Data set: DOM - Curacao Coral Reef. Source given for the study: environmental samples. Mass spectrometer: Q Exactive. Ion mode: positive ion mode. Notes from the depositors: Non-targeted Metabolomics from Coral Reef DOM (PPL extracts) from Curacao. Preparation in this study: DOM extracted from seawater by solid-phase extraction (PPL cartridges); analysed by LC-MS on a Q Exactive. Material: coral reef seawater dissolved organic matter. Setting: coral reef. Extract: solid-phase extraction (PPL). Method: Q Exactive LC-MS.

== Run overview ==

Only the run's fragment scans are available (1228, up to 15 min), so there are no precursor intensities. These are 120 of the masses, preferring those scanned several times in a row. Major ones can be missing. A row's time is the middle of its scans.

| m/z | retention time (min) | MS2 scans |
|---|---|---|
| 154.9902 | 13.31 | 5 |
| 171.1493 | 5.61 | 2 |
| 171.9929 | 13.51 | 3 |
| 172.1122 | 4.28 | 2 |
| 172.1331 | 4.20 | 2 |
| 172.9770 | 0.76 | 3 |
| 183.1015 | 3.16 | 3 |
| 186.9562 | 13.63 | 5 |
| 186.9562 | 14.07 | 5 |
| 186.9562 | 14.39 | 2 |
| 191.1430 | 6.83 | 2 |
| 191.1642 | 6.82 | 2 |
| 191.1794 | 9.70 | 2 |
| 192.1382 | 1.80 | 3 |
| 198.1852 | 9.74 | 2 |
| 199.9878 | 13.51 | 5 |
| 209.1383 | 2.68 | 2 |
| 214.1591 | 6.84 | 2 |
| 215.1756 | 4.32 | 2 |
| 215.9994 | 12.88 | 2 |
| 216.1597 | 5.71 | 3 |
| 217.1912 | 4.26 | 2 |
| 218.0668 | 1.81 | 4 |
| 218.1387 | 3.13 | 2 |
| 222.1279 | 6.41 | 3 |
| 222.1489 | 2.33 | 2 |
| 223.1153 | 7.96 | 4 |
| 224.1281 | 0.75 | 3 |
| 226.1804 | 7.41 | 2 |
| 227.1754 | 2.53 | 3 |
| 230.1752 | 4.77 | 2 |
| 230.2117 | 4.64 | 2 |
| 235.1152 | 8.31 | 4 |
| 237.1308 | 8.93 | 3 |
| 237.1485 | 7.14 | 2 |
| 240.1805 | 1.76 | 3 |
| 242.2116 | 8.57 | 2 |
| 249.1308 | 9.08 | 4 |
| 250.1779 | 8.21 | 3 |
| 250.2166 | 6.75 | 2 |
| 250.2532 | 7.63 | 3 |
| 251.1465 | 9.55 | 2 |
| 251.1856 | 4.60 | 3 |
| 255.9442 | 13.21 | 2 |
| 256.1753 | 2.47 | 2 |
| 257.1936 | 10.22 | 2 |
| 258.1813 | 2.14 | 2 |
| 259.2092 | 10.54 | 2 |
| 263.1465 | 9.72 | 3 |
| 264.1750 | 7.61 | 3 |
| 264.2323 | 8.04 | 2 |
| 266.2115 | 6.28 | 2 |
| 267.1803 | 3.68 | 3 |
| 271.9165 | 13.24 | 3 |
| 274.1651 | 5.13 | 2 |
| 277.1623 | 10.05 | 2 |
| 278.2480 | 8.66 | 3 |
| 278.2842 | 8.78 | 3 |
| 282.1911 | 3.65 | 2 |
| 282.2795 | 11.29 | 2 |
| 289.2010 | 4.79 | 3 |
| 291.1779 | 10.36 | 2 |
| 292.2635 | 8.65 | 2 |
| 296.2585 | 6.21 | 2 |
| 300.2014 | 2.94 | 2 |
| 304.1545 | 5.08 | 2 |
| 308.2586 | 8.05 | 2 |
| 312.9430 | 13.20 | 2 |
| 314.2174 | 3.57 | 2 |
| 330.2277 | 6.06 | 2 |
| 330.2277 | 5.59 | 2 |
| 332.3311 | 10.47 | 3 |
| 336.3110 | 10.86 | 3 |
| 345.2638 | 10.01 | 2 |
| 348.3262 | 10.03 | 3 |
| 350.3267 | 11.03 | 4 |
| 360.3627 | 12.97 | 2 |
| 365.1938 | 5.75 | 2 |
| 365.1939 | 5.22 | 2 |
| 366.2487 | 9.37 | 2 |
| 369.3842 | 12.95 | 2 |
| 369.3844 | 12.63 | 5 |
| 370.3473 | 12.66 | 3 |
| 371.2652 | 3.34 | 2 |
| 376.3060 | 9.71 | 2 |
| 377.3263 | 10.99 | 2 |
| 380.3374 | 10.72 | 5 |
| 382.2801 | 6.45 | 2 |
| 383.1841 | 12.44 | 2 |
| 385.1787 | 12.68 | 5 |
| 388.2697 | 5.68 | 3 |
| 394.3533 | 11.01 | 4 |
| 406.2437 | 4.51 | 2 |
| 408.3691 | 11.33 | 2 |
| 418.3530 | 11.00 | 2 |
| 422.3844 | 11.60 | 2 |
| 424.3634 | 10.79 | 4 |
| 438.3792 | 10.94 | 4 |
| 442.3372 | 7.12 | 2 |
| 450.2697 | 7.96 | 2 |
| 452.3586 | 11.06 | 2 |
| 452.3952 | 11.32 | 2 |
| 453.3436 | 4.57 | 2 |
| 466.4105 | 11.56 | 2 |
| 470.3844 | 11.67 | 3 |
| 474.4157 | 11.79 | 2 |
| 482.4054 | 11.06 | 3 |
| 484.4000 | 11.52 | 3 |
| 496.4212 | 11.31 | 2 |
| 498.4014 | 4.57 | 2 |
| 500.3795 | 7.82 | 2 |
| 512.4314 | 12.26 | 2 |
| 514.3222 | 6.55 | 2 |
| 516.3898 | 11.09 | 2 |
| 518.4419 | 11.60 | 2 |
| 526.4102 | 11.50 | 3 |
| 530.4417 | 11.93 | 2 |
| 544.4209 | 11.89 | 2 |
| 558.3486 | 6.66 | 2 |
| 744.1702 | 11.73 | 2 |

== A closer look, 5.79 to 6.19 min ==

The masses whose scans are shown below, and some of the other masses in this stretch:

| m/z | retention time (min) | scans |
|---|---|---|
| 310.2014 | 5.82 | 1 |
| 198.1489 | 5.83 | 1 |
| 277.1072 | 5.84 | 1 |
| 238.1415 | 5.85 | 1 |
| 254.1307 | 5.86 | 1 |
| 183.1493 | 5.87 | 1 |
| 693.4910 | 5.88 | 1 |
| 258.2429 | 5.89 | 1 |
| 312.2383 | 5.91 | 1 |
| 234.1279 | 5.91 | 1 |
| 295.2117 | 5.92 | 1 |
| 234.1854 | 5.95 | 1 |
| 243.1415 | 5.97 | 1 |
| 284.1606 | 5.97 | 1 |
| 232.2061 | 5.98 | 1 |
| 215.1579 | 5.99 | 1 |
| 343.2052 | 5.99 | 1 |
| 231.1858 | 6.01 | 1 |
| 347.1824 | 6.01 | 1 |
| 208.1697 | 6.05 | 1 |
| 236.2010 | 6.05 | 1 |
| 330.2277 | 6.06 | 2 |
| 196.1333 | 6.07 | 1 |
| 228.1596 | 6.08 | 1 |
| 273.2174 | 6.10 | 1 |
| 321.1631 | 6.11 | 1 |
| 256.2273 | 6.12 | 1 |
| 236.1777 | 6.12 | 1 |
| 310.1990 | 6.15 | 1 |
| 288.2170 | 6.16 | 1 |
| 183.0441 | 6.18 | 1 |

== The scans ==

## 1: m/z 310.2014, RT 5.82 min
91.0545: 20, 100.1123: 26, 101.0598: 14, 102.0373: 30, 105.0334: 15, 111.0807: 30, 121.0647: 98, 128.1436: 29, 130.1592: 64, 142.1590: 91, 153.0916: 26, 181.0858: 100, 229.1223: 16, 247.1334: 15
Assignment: Composition C17H28NO4+; not identified further. (p = 0.98).
Annotated peaks: 247.1334 C15H19O3+; 229.1223 C15H17O2+; 181.0858 C10H13O3+; 153.0916 C9H13O2+; 121.0647 C8H9O+; 111.0807 C7H11O+; 105.0334 C7H5O+; 101.0598 C5H9O2+; 91.0545 C7H7+

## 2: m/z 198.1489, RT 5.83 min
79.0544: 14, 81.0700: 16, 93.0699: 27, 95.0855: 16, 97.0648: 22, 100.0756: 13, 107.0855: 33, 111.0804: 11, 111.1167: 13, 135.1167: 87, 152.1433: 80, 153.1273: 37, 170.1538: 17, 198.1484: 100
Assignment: Composition C11H20NO2+; not identified further. (p = 1.00).
Annotated peaks: 198.1484 C11H20NO2+ (precursor); 170.1538 C10H20NO+ loss of CO; 153.1273 C10H17O+ loss of CH3NO; 152.1433 C10H18N+ loss of CH2O2; 135.1167 C10H15+ loss of CH5NO2; 111.1167 C8H15+ loss of C3H5NO2; 111.0804 C7H11O+ loss of C4H9NO; 107.0855 C8H11+ loss of C3H9NO2; 100.0756 C5H10NO+ loss of C6H10O; 97.0648 C6H9O+; 95.0855 C7H11+; 93.0699 C7H9+; 81.0700 C6H9+; 79.0544 C6H7+

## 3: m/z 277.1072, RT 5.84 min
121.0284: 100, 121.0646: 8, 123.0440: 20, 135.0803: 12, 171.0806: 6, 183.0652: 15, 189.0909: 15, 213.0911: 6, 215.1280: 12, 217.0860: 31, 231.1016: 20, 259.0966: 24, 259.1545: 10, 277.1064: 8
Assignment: C15H17O5+; most likely C15H16O5 as [M+H]+. No structure assigned. (p = 0.91).
Annotated peaks: 277.1064 C15H17O5+ (precursor); 259.0966 C15H15O4+ loss of H2O; 231.1016 C14H15O3+ loss of CH2O2; 217.0860 C13H13O3+ loss of C2H4O2; 213.0911 C14H13O2+ loss of CH2O2 + H2O; 189.0909 C12H13O2+ loss of C3H4O3; 183.0652 C9H11O4+ loss of C6H6O; 171.0806 C12H11O+; 135.0803 C9H11O+; 123.0440 C7H7O2+; 121.0646 C8H9O+; 121.0284 C7H5O2+

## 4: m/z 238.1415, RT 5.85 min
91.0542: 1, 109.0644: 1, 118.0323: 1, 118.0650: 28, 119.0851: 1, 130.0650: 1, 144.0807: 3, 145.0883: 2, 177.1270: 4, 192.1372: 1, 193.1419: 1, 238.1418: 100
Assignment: C11H21NNaO3+; most likely C11H21NO3 as [M+Na]+. No structure assigned. Another ion of the same compound would help confirm this. (p = 0.93).
Annotated peaks: 238.1418 C11H21NNaO3+ (precursor); 118.0650 C8H8N+

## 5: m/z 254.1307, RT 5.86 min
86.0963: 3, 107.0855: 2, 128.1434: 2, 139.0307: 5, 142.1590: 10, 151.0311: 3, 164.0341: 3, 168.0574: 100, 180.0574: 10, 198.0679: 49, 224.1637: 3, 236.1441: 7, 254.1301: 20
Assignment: Precursor loses C4H8 to 198.0679. Fragments with one fitting formula: 142.1590 C9H20N+. Candidate ion formulas, none certain: C14H21ClNO+ 0.28. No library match.

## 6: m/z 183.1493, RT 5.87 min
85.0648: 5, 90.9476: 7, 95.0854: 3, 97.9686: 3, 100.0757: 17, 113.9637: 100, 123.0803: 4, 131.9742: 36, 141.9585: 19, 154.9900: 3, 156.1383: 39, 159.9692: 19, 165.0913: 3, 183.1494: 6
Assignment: Best ion formula, uncertain: C10H19N2O+. This spectrum alone may not be enough to confirm it. Much of the strong signal is not assigned to this ion.

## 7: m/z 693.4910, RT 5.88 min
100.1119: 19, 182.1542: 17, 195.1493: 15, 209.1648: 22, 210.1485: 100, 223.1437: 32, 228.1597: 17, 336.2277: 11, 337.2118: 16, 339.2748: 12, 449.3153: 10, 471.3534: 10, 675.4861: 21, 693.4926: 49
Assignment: Fragments with one fitting formula: 100.1119 C6H14N+. No confident formula. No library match.

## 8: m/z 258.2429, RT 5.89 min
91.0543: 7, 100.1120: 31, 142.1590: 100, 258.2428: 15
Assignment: C15H32NO2+; most likely C15H31NO2 as [M+H]+. No structure assigned. (p = 0.89).
Annotated peaks: 258.2428 C15H32NO2+ (precursor); 142.1590 C9H20N+; 100.1120 C6H14N+; 91.0543 C7H7+

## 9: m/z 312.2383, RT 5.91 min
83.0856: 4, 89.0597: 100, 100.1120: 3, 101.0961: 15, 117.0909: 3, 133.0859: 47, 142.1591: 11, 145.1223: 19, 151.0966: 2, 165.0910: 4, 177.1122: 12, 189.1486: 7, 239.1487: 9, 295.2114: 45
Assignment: [M+NH4]+ of C14H30O6, probably 2-[2-[2-[2-(2-butoxyethoxy)ethoxy]ethoxy]ethoxy]ethanol, CCCCOCCOCCOCCOCCOCCO. (p = 0.73). Likely class: Organooxygen compounds.
Annotated peaks: 295.2114 C14H31O6+ loss of NH3; 239.1487 C10H23O6+ loss of C4H11N; 165.0910 C10H13O2+; 145.1223 C8H17O2+; 133.0859 C6H13O3+; 101.0961 C6H13O+; 89.0597 C4H9O2+
Structure candidates for C14H30O6 [M+NH4]+, most likely first: 2-[2-[2-[2-(2-butoxyethoxy)ethoxy]ethoxy]ethoxy]ethanol, CCCCOCCOCCOCCOCCOCCO, p=73%; not listed, p=27%

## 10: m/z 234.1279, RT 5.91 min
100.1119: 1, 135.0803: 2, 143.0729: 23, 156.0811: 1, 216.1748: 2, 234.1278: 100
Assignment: C17H16N+; most likely C17H15N as [M+H]+. No structure assigned. (p = 0.89).
Annotated peaks: 234.1278 C17H16N+ (precursor); 143.0729 C10H9N+•
Structure candidates for C17H15N [M+H]+, most likely first: 1-(2-phenylethyl)isoquinoline, c1ccc(CCc2nccc3ccccc23)cc1, p=7%; 3-(2-phenylethyl)quinoline, c1ccc(CCc2cnc3ccccc3c2)cc1, p=6%; 5-(2-phenylethyl)quinoline, c1ccc(CCc2cccc3ncccc23)cc1 (in silico), p=5%; not listed, p=82%

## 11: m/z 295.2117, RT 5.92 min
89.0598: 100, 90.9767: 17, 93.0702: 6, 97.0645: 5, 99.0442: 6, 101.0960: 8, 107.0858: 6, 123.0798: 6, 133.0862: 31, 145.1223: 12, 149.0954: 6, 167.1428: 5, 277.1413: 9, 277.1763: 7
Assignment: Comes out with scan 9, and together they fit one molecule, C14H30O6, as [M+NH4]+ there and [M+H]+ here. [M+H]+ of C14H30O6; best candidate, uncertain: 2-[2-[2-[2-(2-butoxyethoxy)ethoxy]ethoxy]ethoxy]ethanol, CCCCOCCOCCOCCOCCOCCO. (p = 0.65). Likely class: Organooxygen compounds.
Annotated peaks: 167.1428 C11H19O+; 149.0954 C10H13O+; 145.1223 C8H17O2+; 133.0862 C6H13O3+; 123.0798 C8H11O+; 107.0858 C8H11+; 101.0960 C6H13O+; 99.0442 C5H7O2+; 97.0645 C6H9O+; 93.0702 C7H9+; 89.0598 C4H9O2+
Structure candidates for C14H30O6 [M+H]+, most likely first: 2-[2-[2-[2-(2-butoxyethoxy)ethoxy]ethoxy]ethoxy]ethanol, CCCCOCCOCCOCCOCCOCCO, p=65%; not listed, p=35%

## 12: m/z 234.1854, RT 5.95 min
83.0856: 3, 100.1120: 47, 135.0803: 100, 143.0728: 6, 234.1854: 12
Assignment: C15H24NO+; most likely C15H23NO as [M+H]+. No structure assigned. (p = 0.88).
Annotated peaks: 234.1854 C15H24NO+ (precursor); 135.0803 C9H11O+ loss of C6H13N; 100.1120 C6H14N+
Structure candidates for C15H23NO [M+H]+, most likely first: 4,5-dimethyl-2-[(3-methylpiperidin-1-yl)methyl]phenol, Cc1cc(O)c(CN2CCCC(C)C2)cc1C, p=10%; 2,6-dimethyl-4-[(3-methylpiperidin-1-yl)methyl]phenol, Cc1cc(CN2CCCC(C)C2)cc(C)c1O, p=7%; 4,5-dimethyl-2-[(2-methylpiperidin-1-yl)methyl]phenol, Cc1cc(O)c(CN2CCCCC2C)cc1C, p=5%; 2-(azepan-1-ylmethyl)-4,5-dimethylphenol, Cc1cc(O)c(CN2CCCCCC2)cc1C, p=5%; 4,5-dimethyl-2-[(4-methylpiperidin-1-yl)methyl]phenol, Cc1cc(O)c(CN2CCC(C)CC2)cc1C, p=4%; not listed, p=69%

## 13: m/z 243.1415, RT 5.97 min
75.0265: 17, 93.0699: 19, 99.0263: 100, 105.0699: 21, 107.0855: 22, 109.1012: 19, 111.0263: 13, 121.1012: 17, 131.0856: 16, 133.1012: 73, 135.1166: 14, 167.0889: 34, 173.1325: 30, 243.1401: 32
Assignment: Composition C13H23O2S+; not identified further. (p = 0.94).
Annotated peaks: 243.1401 C13H23O2S+ (precursor); 173.1325 C13H17+; 167.0889 C10H15S+ loss of C3H8O2; 135.1166 C10H15+; 133.1012 C10H13+; 131.0856 C10H11+; 121.1012 C9H13+; 111.0263 C6H7S+; 109.1012 C8H13+; 107.0855 C8H11+; 105.0699 C8H9+; 99.0263 C5H7S+; 93.0699 C7H9+; 75.0265 C3H7S+

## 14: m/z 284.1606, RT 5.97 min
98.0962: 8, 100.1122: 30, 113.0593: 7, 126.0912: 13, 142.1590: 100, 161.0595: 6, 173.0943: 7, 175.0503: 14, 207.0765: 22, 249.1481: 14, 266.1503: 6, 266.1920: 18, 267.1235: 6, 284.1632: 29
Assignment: Level 4: C13H21N3O4 | [M+H]+.
Annotated peaks: 284.1632 C13H22N3O4+ (precursor); 266.1503 C13H20N3O3+ loss of H2O; 207.0765 C10H11N2O3+; 161.0595 C10H9O2+; 142.1590 C9H20N+; 126.0912 C7H12NO+; 113.0593 C6H9O2+; 100.1122 C6H14N+; 98.0962 C6H12N+

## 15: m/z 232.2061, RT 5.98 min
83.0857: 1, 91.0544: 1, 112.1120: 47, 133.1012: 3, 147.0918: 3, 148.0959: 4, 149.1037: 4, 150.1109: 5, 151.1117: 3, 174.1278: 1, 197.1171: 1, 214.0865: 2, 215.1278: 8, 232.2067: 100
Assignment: C16H26N+; most likely C16H25N as [M+H]+. No structure assigned. (p = 0.74).
Annotated peaks: 232.2067 C16H26N+ (precursor); 133.1012 C10H13+ loss of C6H13N; 112.1120 C7H14N+

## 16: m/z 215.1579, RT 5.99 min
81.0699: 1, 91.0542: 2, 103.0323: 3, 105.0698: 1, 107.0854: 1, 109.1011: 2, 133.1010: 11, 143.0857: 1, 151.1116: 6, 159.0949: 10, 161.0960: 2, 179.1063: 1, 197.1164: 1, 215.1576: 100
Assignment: Best ion formula, uncertain: C11H23N2S+. This spectrum alone may not be enough to confirm it. (p = 0.83).
Annotated peaks: 215.1576 C11H23N2S+ (precursor); 159.0949 C7H15N2S+ loss of C4H8; 109.1011 C8H13+; 107.0854 C8H11+; 105.0698 C8H9+; 103.0323 C3H7N2S+; 91.0542 C7H7+; 81.0699 C6H9+

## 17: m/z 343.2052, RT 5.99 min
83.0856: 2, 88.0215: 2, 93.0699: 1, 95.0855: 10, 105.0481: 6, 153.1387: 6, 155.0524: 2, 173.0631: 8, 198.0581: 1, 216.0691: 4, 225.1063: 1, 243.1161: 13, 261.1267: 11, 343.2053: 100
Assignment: C17H31N2O3S+; most likely C17H30N2O3S as [M+H]+. No structure assigned. (p = 0.94).
Annotated peaks: 343.2053 C17H31N2O3S+ (precursor); 261.1267 C11H21N2O3S+ loss of C6H10; 243.1161 C11H19N2O2S+; 225.1063 C11H17N2OS+; 216.0691 C9H14NO3S+; 198.0581 C9H12NO2S+; 173.0631 C8H13O2S+; 155.0524 C8H11OS+; 153.1387 C9H17N2+; 105.0481 C3H9N2S+; 95.0855 C7H11+; 93.0699 C7H9+; 88.0215 C3H6NS+; 83.0856 C6H11+

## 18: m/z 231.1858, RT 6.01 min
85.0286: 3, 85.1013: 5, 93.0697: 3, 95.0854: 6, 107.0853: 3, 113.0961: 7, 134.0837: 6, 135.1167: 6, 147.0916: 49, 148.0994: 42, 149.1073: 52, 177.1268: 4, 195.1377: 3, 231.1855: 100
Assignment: C15H23N2+; most likely C15H22N2 as [M+H]+. No structure assigned. (p = 0.81).
Annotated peaks: 231.1855 C15H23N2+ (precursor); 149.1073 C9H13N2+ loss of C6H10; 148.0994 C9H12N2+•; 147.0916 C9H11N2+ loss of C6H12; 135.1167 C10H15+ loss of C5H8N2; 134.0837 C8H10N2+•; 107.0853 C8H11+; 95.0854 C7H11+; 93.0697 C7H9+; 85.1013 C6H13+

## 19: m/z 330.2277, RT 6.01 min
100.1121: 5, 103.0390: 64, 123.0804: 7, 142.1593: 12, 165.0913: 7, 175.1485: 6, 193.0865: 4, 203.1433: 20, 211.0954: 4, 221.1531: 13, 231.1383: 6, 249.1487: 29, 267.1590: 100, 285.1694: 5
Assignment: C17H32NO5+; most likely C17H28O5 as [M+NH4]+. No structure assigned. (p = 0.92).
Annotated peaks: 285.1694 C15H25O5+ loss of C2H7N; 267.1590 C15H23O4+; 249.1487 C15H21O3+; 231.1383 C15H19O2+; 221.1531 C14H21O2+; 203.1433 C14H19O+; 175.1485 C13H19+; 165.0913 C10H13O2+; 123.0804 C8H11O+; 103.0390 C4H7O3+
Structure candidates for C17H28O5 [M+NH4]+, most likely first: Arteether, CCOC1OC2OC3(C)CCC4C(C)CCC(C1C)C24OO3, p=30%; ethyl 4,5-dioxo-2,3-dipentyloxolane-2-carboxylate, CCCCCC1C(=O)C(=O)OC1(CCCCC)C(=O)OCC, p=5%; CCOC1CC2C(C)CCC3C(C)COC4OC1(C)OOC432, p=4%; not listed, p=61%

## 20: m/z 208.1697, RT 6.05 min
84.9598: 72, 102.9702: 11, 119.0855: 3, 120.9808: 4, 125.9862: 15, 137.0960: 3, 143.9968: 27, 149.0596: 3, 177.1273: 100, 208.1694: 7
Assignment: Best ion formula, uncertain: C13H22NO+. Another ion of the same compound would help confirm this. Much of the strong signal is not assigned to this ion.

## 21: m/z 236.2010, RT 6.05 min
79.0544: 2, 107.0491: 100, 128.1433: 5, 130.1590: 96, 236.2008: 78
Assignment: C15H26NO+; most likely C15H25NO as [M+H]+. No structure assigned. (p = 0.99).
Annotated peaks: 236.2008 C15H26NO+ (precursor); 130.1590 C8H20N+; 128.1433 C8H18N+; 107.0491 C7H7O+
Structure candidates for C15H25NO [M+H]+, most likely first: 2-[(dibutylamino)methyl]phenol, CCCCN(CCCC)Cc1ccccc1O, p=18%; 2-[(octylamino)methyl]phenol, CCCCCCCCNCc1ccccc1O, p=7%; 4-[(octylamino)methyl]phenol, CCCCCCCCNCc1ccc(O)cc1, p=4%; 2-[[bis(2-methylpropyl)amino]methyl]phenol, CC(C)CN(Cc1ccccc1O)CC(C)C, p=4%; 2-[(2-ethylhexylamino)methyl]phenol, CCCCC(CC)CNCc1ccccc1O, p=3%; not listed, p=64%

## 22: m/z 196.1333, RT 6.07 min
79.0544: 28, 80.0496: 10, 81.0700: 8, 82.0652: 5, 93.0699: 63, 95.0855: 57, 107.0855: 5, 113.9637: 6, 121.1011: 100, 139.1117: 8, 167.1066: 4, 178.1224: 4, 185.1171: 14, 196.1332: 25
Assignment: Composition C11H18NO2+; not identified further. (p = 0.99).
Annotated peaks: 196.1332 C11H18NO2+ (precursor); 139.1117 C9H15O+ loss of C2H3NO; 121.1011 C9H13+ loss of C2H5NO2; 107.0855 C8H11+ loss of C3H7NO2; 95.0855 C7H11+; 93.0699 C7H9+; 82.0652 C5H8N+; 81.0700 C6H9+; 80.0496 C5H6N+; 79.0544 C6H7+

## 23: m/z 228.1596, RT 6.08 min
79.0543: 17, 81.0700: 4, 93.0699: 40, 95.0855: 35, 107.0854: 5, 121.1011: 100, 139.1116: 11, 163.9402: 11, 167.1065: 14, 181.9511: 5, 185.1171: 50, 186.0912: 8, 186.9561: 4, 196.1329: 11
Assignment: Composition C12H22NO3+; not identified further. (p = 0.99).
Annotated peaks: 196.1329 C11H18NO2+ loss of CH4O; 185.1171 C10H17O3+ loss of C2H5N; 167.1065 C10H15O2+ loss of C2H7NO; 139.1116 C9H15O+ loss of C3H7NO2; 121.1011 C9H13+; 107.0854 C8H11+; 95.0855 C7H11+; 93.0699 C7H9+; 81.0700 C6H9+; 79.0543 C6H7+

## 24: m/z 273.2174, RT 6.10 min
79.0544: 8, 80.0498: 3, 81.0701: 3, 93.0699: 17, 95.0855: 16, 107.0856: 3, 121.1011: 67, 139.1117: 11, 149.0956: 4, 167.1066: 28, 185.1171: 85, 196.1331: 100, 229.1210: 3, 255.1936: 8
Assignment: Best ion formula, uncertain: C14H29N2O3+. (p = 0.54).
Annotated peaks: 196.1331 C11H18NO2+; 185.1171 C10H17O3+ loss of C4H12N2; 139.1117 C9H15O+; 121.1011 C9H13+; 95.0855 C7H11+; 93.0699 C7H9+; 79.0544 C6H7+
Structure candidates for C14H28N2O3 [M+H]+, most likely first: NCCCCNC(=O)CCCCCCCCC(=O)O (in silico), p=11%; not listed, p=89%

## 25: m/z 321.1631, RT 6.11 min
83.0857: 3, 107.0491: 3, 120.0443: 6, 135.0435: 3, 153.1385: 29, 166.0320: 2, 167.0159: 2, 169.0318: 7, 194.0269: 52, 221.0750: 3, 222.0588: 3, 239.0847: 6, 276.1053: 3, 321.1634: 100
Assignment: Best ion formula, uncertain: C17H25N2O2S+. (p = 0.56).
Annotated peaks: 321.1634 C17H25N2O2S+ (precursor); 276.1053 C15H18NO2S+ loss of C2H7N; 239.0847 C11H15N2O2S+ loss of C6H10; 222.0588 C11H12NO2S+ loss of C6H13N; 221.0750 C11H13N2OS+; 194.0269 C9H8NO2S+; 169.0318 C8H9O2S+; 167.0159 C8H7O2S+; 166.0320 C8H8NOS+; 153.1385 C9H17N2+; 135.0435 C8H7O2+; 120.0443 C7H6NO+; 107.0491 C7H7O+; 83.0857 C6H11+

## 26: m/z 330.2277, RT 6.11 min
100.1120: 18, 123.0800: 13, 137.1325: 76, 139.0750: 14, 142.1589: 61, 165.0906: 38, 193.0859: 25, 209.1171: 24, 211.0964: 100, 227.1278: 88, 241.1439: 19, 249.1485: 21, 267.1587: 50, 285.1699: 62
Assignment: Composition C17H32NO5+; not identified further. (p = 0.91).
Annotated peaks: 285.1699 C15H25O5+ loss of C2H7N; 267.1587 C15H23O4+; 249.1485 C15H21O3+; 241.1439 C13H21O4+ loss of C4H11NO; 227.1278 C12H19O4+; 165.0906 C10H13O2+; 139.0750 C8H11O2+; 137.1325 C10H17+; 123.0800 C8H11O+

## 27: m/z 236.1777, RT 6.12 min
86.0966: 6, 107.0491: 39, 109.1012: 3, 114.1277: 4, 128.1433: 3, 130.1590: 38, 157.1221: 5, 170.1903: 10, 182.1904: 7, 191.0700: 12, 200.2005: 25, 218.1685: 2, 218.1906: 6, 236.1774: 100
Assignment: Precursor loses HCl to 200.2005. Fragments with one fitting formula: 170.1903 C11H24N+, 157.1221 C9H17O2+, 130.1590 C8H20N+, 128.1433 C8H18N+, 114.1277 C7H16N+, 109.1012 C8H13+, 86.0966 C5H12N+. Candidate ion formulas, none certain: C12H27ClNO+ 0.10. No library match.

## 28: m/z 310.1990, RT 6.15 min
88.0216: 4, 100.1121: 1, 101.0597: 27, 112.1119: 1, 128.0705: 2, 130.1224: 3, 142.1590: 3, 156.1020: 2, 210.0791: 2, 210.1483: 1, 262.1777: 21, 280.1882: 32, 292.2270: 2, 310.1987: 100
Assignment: Best ion formula, uncertain: C15H29NNaO4+. (p = 0.55).
Annotated peaks: 310.1987 C15H29NNaO4+ (precursor); 280.1882 C14H27NNaO3+ loss of CH2O; 262.1777 C14H25NNaO2+ loss of CH4O2; 156.1020 C8H14NO2+; 142.1590 C9H20N+; 130.1224 C7H16NO+; 128.0705 C6H10NO2+; 101.0597 C5H9O2+

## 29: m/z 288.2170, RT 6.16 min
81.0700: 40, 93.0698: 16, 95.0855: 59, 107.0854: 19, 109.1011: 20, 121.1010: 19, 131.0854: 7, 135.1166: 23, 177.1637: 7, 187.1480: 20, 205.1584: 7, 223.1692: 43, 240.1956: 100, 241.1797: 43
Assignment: Composition C15H30NO4+; not identified further. (p = 0.98).
Annotated peaks: 241.1797 C14H25O3+ loss of CH5NO; 240.1956 C14H26NO2+ loss of CH4O2; 223.1692 C14H23O2+; 205.1584 C14H21O+; 187.1480 C14H19+; 177.1637 C13H21+; 135.1166 C10H15+; 131.0854 C10H11+; 121.1010 C9H13+; 109.1011 C8H13+; 107.0854 C8H11+; 95.0855 C7H11+; 93.0698 C7H9+; 81.0700 C6H9+

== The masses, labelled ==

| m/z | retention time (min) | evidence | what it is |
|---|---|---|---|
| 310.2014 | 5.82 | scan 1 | C17H28NO4+ |
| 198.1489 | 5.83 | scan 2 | C11H20NO2+ |
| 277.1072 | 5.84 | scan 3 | probably C15H16O5 [M+H]+ |
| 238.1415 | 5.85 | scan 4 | probably C11H21NO3 [M+Na]+ |
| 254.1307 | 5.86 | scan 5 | not assigned |
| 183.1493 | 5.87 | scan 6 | tentatively C10H19N2O+ (the spectrum may be mixed) |
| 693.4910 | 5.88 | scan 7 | not assigned |
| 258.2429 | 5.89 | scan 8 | probably C15H31NO2 [M+H]+ |
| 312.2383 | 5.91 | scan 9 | likely 2-[2-[2-[2-(2-butoxyethoxy)ethoxy]ethoxy]ethoxy]ethanol, C14H30O6 [M+NH4]+, usually a lab contaminant |
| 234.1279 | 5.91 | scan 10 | probably C17H15N [M+H]+ |
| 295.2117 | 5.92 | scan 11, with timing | probably [M+H]+ of the molecule that gives 312.2383 (C14H30O6), usually a lab contaminant |
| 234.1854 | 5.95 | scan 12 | probably C15H23NO [M+H]+ |
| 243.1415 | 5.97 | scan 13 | C13H23O2S+ |
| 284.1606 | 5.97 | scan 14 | probably C13H21N3O4 [M+H]+ |
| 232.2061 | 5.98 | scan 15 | probably C16H25N [M+H]+ |
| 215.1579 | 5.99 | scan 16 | tentatively C11H23N2S+ |
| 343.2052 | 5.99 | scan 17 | probably C17H30N2O3S [M+H]+ |
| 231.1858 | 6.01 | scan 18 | probably C15H22N2 [M+H]+ |
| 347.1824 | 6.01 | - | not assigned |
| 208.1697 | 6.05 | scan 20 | tentatively C13H22NO+ (the spectrum may be mixed) |
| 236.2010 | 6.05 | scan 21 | probably C15H25NO [M+H]+ |
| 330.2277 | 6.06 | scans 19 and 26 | probably C17H28O5 [M+NH4]+ |
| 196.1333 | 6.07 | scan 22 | C11H18NO2+ |
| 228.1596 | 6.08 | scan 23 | C12H22NO3+ |
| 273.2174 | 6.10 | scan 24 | tentatively C14H29N2O3+ |
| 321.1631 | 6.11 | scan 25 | tentatively C17H25N2O2S+ |
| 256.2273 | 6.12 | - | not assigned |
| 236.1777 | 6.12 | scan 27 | not assigned |
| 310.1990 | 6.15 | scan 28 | tentatively C15H29NNaO4+ |
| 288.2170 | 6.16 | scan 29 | C15H30NO4+ |
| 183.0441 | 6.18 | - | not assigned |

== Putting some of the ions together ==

- At 5.91 min, 2 masses probably come from one molecule, likely 2-[2-[2-[2-(2-butoxyethoxy)ethoxy]ethoxy]ethoxy]ethanol (C14H30O6), usually a lab contaminant: 312.2383 [M+NH4]+ and 295.2117 [M+H]+.